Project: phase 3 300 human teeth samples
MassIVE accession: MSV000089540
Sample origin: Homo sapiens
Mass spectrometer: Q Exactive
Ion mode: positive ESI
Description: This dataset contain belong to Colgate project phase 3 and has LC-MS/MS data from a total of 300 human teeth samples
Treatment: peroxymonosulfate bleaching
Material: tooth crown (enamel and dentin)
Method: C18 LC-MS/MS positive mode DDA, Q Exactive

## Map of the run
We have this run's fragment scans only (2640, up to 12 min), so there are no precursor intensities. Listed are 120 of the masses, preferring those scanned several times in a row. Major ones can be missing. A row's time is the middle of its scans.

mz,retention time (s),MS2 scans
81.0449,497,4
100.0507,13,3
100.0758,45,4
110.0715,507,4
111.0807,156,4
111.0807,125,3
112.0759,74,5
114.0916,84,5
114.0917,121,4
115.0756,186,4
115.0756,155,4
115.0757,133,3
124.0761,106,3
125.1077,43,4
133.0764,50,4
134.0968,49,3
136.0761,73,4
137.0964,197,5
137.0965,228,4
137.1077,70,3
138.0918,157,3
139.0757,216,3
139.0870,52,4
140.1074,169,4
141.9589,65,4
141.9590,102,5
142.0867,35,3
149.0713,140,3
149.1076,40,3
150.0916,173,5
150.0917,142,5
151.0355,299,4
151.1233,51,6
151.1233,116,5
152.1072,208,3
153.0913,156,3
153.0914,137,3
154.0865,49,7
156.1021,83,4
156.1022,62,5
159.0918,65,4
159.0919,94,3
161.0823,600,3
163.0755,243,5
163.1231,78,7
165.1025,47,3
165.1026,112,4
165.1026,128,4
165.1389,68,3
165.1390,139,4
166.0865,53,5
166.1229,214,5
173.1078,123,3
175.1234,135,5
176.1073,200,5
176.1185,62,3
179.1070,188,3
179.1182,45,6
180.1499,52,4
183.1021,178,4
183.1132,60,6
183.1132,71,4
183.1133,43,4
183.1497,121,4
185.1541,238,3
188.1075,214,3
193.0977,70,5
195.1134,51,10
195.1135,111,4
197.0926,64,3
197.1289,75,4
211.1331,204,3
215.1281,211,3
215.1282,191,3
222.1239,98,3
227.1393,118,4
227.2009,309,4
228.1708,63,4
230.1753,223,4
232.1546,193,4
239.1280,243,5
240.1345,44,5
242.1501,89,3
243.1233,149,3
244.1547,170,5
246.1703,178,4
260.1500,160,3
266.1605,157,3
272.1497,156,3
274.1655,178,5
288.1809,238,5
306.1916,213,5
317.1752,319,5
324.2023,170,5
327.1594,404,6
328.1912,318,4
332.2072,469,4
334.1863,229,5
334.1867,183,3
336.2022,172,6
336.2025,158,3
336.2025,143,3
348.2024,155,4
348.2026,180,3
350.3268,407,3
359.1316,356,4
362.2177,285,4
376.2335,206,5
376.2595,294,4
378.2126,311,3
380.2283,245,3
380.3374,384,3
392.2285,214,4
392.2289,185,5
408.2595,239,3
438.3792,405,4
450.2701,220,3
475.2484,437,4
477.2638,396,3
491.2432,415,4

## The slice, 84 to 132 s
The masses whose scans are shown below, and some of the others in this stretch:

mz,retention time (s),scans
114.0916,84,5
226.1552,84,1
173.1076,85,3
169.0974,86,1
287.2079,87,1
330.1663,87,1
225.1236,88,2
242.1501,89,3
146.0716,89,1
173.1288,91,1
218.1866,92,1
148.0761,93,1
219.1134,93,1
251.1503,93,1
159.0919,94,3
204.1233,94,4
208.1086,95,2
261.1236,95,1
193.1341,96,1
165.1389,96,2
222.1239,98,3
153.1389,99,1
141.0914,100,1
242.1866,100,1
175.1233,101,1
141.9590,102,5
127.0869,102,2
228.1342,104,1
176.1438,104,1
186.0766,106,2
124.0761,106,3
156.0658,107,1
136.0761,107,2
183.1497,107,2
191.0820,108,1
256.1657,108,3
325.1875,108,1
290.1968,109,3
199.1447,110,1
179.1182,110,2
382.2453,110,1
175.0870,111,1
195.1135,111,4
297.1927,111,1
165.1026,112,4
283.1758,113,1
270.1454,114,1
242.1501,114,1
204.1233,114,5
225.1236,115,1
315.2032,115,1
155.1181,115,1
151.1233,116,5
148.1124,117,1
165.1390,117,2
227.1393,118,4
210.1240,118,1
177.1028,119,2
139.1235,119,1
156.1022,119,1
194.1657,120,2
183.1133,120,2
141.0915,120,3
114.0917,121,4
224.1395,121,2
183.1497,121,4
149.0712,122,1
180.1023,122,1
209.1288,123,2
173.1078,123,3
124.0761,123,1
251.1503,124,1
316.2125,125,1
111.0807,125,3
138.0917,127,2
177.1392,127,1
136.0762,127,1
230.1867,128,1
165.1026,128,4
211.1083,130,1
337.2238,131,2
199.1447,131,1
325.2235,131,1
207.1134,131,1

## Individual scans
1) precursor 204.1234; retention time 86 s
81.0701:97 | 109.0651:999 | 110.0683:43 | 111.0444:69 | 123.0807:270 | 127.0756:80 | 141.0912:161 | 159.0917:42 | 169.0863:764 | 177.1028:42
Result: The ion is C9H18NO4+.
Peak formulas, by exact mass:
- 169.0863: C9H13O3+
- 141.0912: C8H13O2+
- 127.0756: C7H11O2+
- 111.0444: C6H7O2+
- 109.0651: C7H9O+
- 81.0701: C6H9+

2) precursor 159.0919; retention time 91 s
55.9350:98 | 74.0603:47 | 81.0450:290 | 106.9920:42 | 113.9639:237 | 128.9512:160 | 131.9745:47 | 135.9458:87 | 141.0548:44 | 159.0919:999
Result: C10H11N2+; most likely C10H10N2 as [M+H]+. No structure assigned.

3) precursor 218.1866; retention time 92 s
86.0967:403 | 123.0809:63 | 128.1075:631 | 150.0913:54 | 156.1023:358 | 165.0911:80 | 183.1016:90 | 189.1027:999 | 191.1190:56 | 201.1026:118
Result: Ion formula probably C10H24N3O2+.

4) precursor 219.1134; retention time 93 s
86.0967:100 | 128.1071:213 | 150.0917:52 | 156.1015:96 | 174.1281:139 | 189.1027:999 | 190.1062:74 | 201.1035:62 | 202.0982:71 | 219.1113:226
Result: C12H15N2O2+; most likely C12H14N2O2 as [M+H]+. No structure assigned.
Peak formulas, by exact mass:
- 219.1113: C12H15N2O2+ precursor
- 201.1035: C12H13N2O+
- 189.1027: C11H13N2O+
- 150.0917: C9H12NO+

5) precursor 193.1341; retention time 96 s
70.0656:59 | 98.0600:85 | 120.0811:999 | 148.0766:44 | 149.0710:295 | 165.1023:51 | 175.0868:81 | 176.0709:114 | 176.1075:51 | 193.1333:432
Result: C11H17N2O+; most likely C11H16N2O as [M+H]+. No structure assigned.
Peak formulas, by exact mass:
- 193.1333: C11H17N2O+ precursor
- 176.1075: C11H14NO+
- 165.1023: C9H13N2O+
- 149.0710: C8H9N2O+
- 148.0766: C9H10NO+
- 120.0811: C8H10N+
- 98.0600: C5H8NO+
- 70.0656: C4H8N+

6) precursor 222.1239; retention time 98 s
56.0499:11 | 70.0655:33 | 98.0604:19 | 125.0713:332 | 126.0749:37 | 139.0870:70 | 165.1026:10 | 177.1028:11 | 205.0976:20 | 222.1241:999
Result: The ion is C11H16N3O2+.
Peak formulas, by exact mass:
- 222.1241: C11H16N3O2+ precursor
- 205.0976: C11H13N2O2+
- 139.0870: C7H11N2O+
- 125.0713: C6H9N2O+
- 98.0604: C5H8NO+
- 70.0655: C4H8N+

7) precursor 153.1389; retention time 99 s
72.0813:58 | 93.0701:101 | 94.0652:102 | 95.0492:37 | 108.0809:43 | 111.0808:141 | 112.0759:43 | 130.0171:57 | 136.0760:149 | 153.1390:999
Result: The ion is C9H17N2+.

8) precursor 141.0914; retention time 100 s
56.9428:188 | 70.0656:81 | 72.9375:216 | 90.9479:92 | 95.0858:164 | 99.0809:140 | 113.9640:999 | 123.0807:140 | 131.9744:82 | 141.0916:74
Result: C8H13O2+; most likely C8H12O2 as [M+H]+. No structure assigned. Some main peaks are unassigned, so the spectrum may be mixed.

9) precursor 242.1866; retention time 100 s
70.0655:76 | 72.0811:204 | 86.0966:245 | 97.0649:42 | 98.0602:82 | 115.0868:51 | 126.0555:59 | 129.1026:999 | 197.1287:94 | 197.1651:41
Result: The ion is C12H24N3O2+. Likely class: Carboxylic acids and derivatives. This scan alone may not settle the call.
Peak formulas, by exact mass:
- 197.1651: C11H21N2O+
- 197.1287: C10H17N2O2+
- 129.1026: C6H13N2O+
- 126.0555: C6H8NO2+
- 115.0868: C5H11N2O+
- 98.0602: C5H8NO+
- 97.0649: C6H9O+
- 86.0966: C5H12N+
- 72.0811: C4H10N+
- 70.0655: C4H8N+

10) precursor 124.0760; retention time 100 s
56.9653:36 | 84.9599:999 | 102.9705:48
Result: Ion formula probably C7H10NO+. This scan alone may not settle the call. Some main peaks are unassigned, so the spectrum may be mixed.

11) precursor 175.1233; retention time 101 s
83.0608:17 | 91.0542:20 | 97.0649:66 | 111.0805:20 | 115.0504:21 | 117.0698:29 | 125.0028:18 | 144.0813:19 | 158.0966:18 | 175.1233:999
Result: C11H15N2+; most likely C11H14N2 as [M+H]+. No structure assigned.
Peak formulas, by exact mass:
- 175.1233: C11H15N2+ precursor
- 158.0966: C11H12N+
- 144.0813: C10H10N+
- 117.0698: C9H9+
- 91.0542: C7H7+
- 83.0608: C4H7N2+

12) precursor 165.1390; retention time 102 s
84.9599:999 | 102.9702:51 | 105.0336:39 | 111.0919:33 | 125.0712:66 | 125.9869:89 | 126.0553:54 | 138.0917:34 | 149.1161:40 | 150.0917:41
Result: The ion is C10H17N2+. This scan alone may not settle the call. Some main peaks are unassigned, so the spectrum may be mixed.

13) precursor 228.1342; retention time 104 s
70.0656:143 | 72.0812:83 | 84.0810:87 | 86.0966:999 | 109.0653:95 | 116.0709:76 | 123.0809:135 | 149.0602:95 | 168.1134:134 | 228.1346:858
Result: Ion formula probably C10H18N3O3+. Another ion of the same compound would help confirm this.
Peak formulas, by exact mass:
- 228.1346: C10H18N3O3+ precursor
- 168.1134: C8H14N3O+
- 149.0602: C9H9O2+
- 116.0709: C5H10NO2+
- 109.0653: C7H9O+
- 86.0966: C5H12N+
- 84.0810: C5H10N+
- 72.0812: C4H10N+
- 70.0656: C4H8N+

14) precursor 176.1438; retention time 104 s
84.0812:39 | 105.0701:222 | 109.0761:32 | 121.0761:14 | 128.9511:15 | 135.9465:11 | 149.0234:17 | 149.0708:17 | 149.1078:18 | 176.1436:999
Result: The ion is C12H18N+.
Peak formulas, by exact mass:
- 176.1436: C12H18N+ precursor
- 105.0701: C8H9+
- 84.0812: C5H10N+

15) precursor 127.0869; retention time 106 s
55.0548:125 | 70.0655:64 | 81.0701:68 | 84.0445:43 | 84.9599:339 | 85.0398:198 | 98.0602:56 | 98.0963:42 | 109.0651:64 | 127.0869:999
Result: C6H11N2O+; most likely C6H10N2O as [M+H]+. No structure assigned.

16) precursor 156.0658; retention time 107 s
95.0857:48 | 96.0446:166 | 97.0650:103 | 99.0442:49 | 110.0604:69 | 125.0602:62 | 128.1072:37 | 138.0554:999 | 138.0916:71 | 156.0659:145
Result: C7H10NO3+; most likely C7H9NO3 as [M+H]+. No structure assigned.
Peak formulas, by exact mass:
- 156.0659: C7H10NO3+ precursor
- 138.0554: C7H8NO2+
- 110.0604: C6H8NO+
- 99.0442: C5H7O2+
- 97.0650: C6H9O+
- 96.0446: C5H6NO+
Possible structures for C7H9NO3 [M+H]+ (probability):
- 3-(5-oxo-1,2-dihydropyrrol-4-yl)propanoic acid, O=C(O)CCC1=CCNC1=O 0.21
- 3-(5-methyl-1,3-oxazol-4-yl)propanoic acid, Cc1ocnc1CCC(=O)O 0.05
- not listed 0.74

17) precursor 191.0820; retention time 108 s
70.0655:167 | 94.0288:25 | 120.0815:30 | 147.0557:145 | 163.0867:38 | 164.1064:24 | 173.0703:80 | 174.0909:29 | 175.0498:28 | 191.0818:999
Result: Ion formula probably C10H11N2O2+.
Peak formulas, by exact mass:
- 191.0818: C10H11N2O2+ precursor
- 175.0498: C9H7N2O2+
- 163.0867: C9H11N2O+
- 147.0557: C8H7N2O+
- 120.0815: C8H10N+
- 94.0288: C5H4NO+
- 70.0655: C4H8N+

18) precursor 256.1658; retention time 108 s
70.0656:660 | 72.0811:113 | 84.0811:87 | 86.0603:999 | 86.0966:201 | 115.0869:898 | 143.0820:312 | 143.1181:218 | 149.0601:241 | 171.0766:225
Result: Ion formula probably C12H22N3O3+.
Peak formulas, by exact mass:
- 171.0766: C7H11N2O3+
- 149.0601: C9H9O2+
- 143.1181: C7H15N2O+
- 143.0820: C6H11N2O2+
- 115.0869: C5H11N2O+
- 86.0966: C5H12N+
- 86.0603: C4H8NO+
- 84.0811: C5H10N+
- 72.0811: C4H10N+
- 70.0656: C4H8N+

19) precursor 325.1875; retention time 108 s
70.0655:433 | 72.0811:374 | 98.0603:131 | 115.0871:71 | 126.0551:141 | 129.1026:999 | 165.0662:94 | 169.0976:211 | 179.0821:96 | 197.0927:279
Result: C15H25N4O4+; most likely C15H24N4O4 as [M+H]+. No structure assigned.
Peak formulas, by exact mass:
- 197.0927: C9H13N2O3+
- 179.0821: C9H11N2O2+
- 169.0976: C8H13N2O2+
- 165.0662: C8H9N2O2+
- 129.1026: C6H13N2O+
- 126.0551: C6H8NO2+
- 115.0871: C5H11N2O+
- 98.0603: C5H8NO+
- 72.0811: C4H10N+
- 70.0655: C4H8N+
Possible structures for C15H24N4O4 [M+H]+ (probability):
- CC(NC(=O)C1CCCN1C=O)C(=O)NCC(=O)N1CCCC1 (in silico) 0.16
- not listed 0.84

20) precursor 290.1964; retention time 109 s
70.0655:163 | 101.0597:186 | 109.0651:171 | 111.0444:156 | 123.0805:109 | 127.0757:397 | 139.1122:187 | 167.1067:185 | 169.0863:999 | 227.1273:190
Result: Ion formula probably C14H28NO5+.

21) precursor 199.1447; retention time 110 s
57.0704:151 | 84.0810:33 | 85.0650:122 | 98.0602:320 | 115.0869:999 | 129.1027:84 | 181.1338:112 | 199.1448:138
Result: The ion is C10H19N2O2+.
Peak formulas, by exact mass:
- 199.1448: C10H19N2O2+ precursor
- 181.1338: C10H17N2O+
- 129.1027: C6H13N2O+
- 115.0869: C5H11N2O+
- 98.0602: C5H8NO+
- 85.0650: C5H9O+
- 57.0704: C4H9+

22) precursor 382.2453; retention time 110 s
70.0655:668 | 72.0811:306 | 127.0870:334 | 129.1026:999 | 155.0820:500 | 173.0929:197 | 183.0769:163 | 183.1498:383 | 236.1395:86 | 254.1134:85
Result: C18H32N5O4+; most likely C18H31N5O4 as [M+H]+. No structure assigned.
Peak formulas, by exact mass:
- 254.1134: C11H16N3O4+
- 236.1395: C12H18N3O2+
- 183.1498: C10H19N2O+
- 183.0769: C8H11N2O3+
- 173.0929: C7H13N2O3+
- 155.0820: C7H11N2O2+
- 129.1026: C6H13N2O+
- 127.0870: C6H11N2O+
- 72.0811: C4H10N+
- 70.0655: C4H8N+

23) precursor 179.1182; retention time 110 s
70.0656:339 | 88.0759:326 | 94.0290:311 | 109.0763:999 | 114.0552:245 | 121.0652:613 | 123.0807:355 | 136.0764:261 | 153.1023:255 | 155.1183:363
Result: Ion formula probably C10H15N2O+.
Peak formulas, by exact mass:
- 153.1023: C8H13N2O+
- 136.0764: C8H10NO+
- 121.0652: C8H9O+
- 109.0763: C6H9N2+
- 94.0290: C5H4NO+
- 88.0759: C4H10NO+
- 70.0656: C4H8N+

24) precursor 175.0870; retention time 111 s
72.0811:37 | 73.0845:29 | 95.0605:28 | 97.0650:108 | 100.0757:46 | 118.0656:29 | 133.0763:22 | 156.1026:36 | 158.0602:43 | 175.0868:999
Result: The ion is C10H11N2O+.
Peak formulas, by exact mass:
- 175.0868: C10H11N2O+ precursor
- 158.0602: C10H8NO+
- 133.0763: C8H9N2+
- 118.0656: C8H8N+
- 97.0650: C6H9O+
- 95.0605: C5H7N2+
Possible structures for C10H10N2O [M+H]+ (probability):
- edaravone, CC1=NN(c2ccccc2)C(=O)C1 0.23
- not listed 0.77

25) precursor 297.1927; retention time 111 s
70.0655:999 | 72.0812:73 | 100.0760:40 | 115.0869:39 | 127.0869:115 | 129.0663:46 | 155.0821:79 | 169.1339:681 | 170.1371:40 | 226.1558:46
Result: Ion formula probably C14H25N4O3+.
Peak formulas, by exact mass:
- 226.1558: C11H20N3O2+
- 169.1339: C9H17N2O+
- 155.0821: C7H11N2O2+
- 129.0663: C5H9N2O2+
- 127.0869: C6H11N2O+
- 100.0760: C5H10NO+
- 72.0812: C4H10N+
- 70.0655: C4H8N+

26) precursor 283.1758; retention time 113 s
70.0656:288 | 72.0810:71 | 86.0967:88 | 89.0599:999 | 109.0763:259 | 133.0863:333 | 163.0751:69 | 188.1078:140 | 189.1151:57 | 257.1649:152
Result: Fragments with one fitting formula: 133.0863 C6H13O3+, 109.0763 C6H9N2+, 89.0599 C4H9O2+, 86.0967 C5H12N+, 72.0810 C4H10N+, 70.0656 C4H8N+. Possible markers: 133.0863 (polyethylene glycol unit), 89.0599 (polyethylene glycol unit), 70.0656 (proline immonium).

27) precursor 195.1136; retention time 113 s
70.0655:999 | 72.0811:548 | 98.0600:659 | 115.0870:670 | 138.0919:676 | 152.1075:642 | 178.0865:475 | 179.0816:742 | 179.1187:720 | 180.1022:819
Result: Ion formula probably C10H15N2O2+.
Peak formulas, by exact mass:
- 179.0816: C9H11N2O2+
- 178.0865: C10H12NO2+
- 152.1075: C9H14NO+
- 138.0919: C8H12NO+
- 115.0870: C5H11N2O+
- 98.0600: C5H8NO+
- 72.0811: C4H10N+
- 70.0655: C4H8N+

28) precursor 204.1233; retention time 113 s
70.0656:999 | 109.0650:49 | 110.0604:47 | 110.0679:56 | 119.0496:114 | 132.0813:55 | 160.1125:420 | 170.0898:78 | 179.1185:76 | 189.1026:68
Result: The ion is C9H18NO4+. This scan alone may not settle the call.
Peak formulas, by exact mass:
- 119.0496: C8H7O+
- 109.0650: C7H9O+

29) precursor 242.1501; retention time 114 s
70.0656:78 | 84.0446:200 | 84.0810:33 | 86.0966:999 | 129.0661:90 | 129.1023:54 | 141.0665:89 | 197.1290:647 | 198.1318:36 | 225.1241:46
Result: Tentatively CC(C)CC1NC(=O)C(CCC(N)=O)NC1=O or a related isomer (C11H19N3O3, [M+H]+).
Peak formulas, by exact mass:
- 225.1241: C11H17N2O3+
- 197.1290: C10H17N2O2+
- 141.0665: C6H9N2O2+
- 129.1023: C6H13N2O+
- 129.0661: C5H9N2O2+
- 86.0966: C5H12N+
- 84.0446: C4H6NO+
- 70.0656: C4H8N+

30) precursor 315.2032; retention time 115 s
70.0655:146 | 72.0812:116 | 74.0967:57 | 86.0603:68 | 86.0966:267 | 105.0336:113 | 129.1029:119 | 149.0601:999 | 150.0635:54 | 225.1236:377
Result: Ion formula probably C14H27N4O4+. Another ion of the same compound would help confirm this.
Peak formulas, by exact mass:
- 225.1236: C11H17N2O3+
- 149.0601: C9H9O2+
- 129.1029: C6H13N2O+
- 105.0336: C7H5O+
- 86.0966: C5H12N+
- 86.0603: C4H8NO+
- 74.0967: C4H12N+
- 72.0812: C4H10N+
- 70.0655: C4H8N+

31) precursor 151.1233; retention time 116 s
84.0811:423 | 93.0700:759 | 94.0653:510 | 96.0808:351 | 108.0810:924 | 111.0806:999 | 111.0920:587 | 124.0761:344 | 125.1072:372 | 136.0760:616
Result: Ion formula probably C9H15N2+. This scan alone may not settle the call.
Peak formulas, by exact mass:
- 125.1072: C7H13N2+
- 111.0920: C6H11N2+
- 108.0810: C7H10N+
- 96.0808: C6H10N+
- 94.0653: C6H8N+
- 93.0700: C7H9+
- 84.0811: C5H10N+

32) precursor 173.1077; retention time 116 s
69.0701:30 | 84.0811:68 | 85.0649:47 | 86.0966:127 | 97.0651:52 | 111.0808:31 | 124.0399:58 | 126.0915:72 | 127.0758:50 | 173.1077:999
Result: Ion formula probably C11H13N2+.

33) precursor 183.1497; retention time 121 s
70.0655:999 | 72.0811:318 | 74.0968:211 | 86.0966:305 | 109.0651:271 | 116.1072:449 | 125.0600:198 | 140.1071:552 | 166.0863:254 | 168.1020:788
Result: Ion formula probably C10H19N2O+. This scan alone may not settle the call.
Peak formulas, by exact mass:
- 140.1071: C8H14NO+
- 116.1072: C6H14NO+
- 109.0651: C7H9O+
- 86.0966: C5H12N+
- 74.0968: C4H12N+
- 72.0811: C4H10N+
- 70.0655: C4H8N+

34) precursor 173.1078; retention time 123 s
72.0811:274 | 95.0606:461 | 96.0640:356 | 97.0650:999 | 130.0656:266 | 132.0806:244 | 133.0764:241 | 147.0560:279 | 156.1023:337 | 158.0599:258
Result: The ion is C11H13N2+. This scan alone may not settle the call. Some main peaks are unassigned, so the spectrum may be mixed.

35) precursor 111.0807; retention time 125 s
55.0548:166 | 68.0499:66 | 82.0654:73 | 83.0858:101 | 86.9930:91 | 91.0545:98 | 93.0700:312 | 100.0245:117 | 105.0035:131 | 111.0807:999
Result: The ion is C7H11O+.

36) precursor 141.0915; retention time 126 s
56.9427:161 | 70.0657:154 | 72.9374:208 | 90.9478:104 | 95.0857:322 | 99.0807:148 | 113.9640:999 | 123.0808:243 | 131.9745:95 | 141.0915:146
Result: Mass differences fit C2H2O to 99.0807, CH2O2 to 95.0857. Fragments with one fitting formula: 99.0807 C6H11O+, 95.0857 C7H11+, 70.0657 C4H8N+. Possible markers: 70.0657 (proline immonium).

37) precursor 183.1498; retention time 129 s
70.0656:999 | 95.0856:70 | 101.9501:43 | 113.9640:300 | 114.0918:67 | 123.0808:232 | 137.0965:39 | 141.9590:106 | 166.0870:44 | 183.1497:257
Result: Ion formula probably C10H19N2O+.
Peak formulas, by exact mass:
- 183.1497: C10H19N2O+ precursor
- 114.0918: C6H12NO+
- 95.0856: C7H11+
- 70.0656: C4H8N+
Possible structures for C10H18N2O [M+H]+ (probability):
- piperidin-1-yl(pyrrolidin-2-yl)methanone, O=C(C1CCCN1)N1CCCCC1 0.06
- N-cyclopentylpyrrolidine-2-carboxamide, O=C(NC1CCCC1)C1CCCN1 0.05
- not listed 0.89

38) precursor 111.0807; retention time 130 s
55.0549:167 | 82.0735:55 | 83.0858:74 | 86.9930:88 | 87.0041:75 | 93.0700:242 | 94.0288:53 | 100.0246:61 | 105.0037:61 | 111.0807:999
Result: Mass differences fit H2O to 93.0700, CO to 83.0858. Fragments with one fitting formula: 93.0700 C7H9+, 83.0858 C6H11+, 55.0549 C4H7+.

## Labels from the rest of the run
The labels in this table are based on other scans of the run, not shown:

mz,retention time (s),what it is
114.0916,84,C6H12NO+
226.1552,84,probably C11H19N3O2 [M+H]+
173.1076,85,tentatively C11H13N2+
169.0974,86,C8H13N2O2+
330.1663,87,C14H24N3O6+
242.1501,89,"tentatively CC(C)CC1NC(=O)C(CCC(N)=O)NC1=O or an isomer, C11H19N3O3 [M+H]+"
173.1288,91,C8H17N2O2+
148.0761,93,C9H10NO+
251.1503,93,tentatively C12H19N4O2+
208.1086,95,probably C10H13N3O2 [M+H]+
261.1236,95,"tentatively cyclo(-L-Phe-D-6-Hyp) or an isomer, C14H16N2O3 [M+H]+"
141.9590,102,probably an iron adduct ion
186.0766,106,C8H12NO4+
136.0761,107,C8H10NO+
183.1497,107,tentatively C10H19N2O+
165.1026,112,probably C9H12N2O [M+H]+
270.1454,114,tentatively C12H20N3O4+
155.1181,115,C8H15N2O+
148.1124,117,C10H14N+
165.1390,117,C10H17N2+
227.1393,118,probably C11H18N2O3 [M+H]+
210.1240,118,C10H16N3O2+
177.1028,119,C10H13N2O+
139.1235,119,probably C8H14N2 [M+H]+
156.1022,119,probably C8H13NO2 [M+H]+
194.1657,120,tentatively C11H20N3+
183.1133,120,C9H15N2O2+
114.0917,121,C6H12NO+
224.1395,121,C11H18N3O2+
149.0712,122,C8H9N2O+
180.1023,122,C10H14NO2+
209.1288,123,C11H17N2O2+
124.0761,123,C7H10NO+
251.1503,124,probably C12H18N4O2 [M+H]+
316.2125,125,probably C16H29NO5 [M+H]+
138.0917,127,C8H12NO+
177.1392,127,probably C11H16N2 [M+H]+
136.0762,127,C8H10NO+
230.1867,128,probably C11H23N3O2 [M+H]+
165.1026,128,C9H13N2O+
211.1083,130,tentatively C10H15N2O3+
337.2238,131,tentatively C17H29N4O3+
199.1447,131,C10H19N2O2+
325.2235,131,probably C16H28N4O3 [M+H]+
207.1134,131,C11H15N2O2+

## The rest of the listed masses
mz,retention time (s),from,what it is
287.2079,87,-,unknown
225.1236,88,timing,probably [M+H-NH3]+ of the molecule that gives 242.1501 (tentatively CC(C)CC1NC(=O)C(CCC(N)=O)NC1=O or an isomer)
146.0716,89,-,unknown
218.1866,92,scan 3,tentatively C10H24N3O2+
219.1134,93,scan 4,probably C12H14N2O2 [M+H]+
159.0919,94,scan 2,probably C10H10N2 [M+H]+
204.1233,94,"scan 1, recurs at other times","C9H18NO4+ (perhaps background, or a peak's tail)"
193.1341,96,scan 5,probably C11H16N2O [M+H]+
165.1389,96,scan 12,probably C10H17N2+ (the spectrum may be mixed)
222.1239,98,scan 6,C11H16N3O2+
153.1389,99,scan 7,probably C9H17N2+
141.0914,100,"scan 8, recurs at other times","probably C8H12O2 [M+H]+ (the spectrum may be mixed) (perhaps background, or a peak's tail)"
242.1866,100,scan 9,probably C12H24N3O2+
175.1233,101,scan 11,probably C11H14N2 [M+H]+
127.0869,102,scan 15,probably C6H10N2O [M+H]+
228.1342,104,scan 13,tentatively C10H18N3O3+
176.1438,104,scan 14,C12H18N+
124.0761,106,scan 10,tentatively C7H10NO+ (the spectrum may be mixed)
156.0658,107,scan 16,probably C7H9NO3 [M+H]+
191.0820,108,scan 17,tentatively C10H11N2O2+
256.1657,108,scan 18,tentatively C12H22N3O3+
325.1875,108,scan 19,probably C15H24N4O4 [M+H]+
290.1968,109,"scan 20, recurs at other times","tentatively C14H28NO5+ (perhaps background, or a peak's tail)"
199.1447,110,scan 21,C10H19N2O2+
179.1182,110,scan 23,tentatively C10H15N2O+
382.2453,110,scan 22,probably C18H31N5O4 [M+H]+
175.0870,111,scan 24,C10H11N2O+
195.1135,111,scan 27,tentatively C10H15N2O2+
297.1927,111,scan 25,tentatively C14H25N4O3+
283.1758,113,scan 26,unknown
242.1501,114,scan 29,"tentatively CC(C)CC1NC(=O)C(CCC(N)=O)NC1=O or an isomer, C11H19N3O3 [M+H]+"
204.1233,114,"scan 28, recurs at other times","probably C9H18NO4+ (perhaps background, or a peak's tail)"
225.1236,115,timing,probably [M+H-NH3]+ of the molecule that gives 242.1501 (tentatively CC(C)CC1NC(=O)C(CCC(N)=O)NC1=O or an isomer)
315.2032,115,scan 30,tentatively C14H27N4O4+
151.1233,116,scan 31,tentatively C9H15N2+
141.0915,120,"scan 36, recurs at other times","unknown (perhaps background, or a peak's tail)"
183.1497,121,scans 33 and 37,tentatively C10H19N2O+
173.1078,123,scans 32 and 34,tentatively C11H13N2+
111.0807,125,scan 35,probably C7H11O+

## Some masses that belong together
- At 89 s, 2 masses probably come from one molecule, tentatively CC(C)CC1NC(=O)C(CCC(N)=O)NC1=O or an isomer (C11H19N3O3): 242.1501 [M+H]+ and 225.1236 [M+H-NH3]+.
- At 114 s, 2 masses probably come from one molecule, tentatively CC(C)CC1NC(=O)C(CCC(N)=O)NC1=O or an isomer (C11H19N3O3): 242.1501 [M+H]+ and 225.1236 [M+H-NH3]+.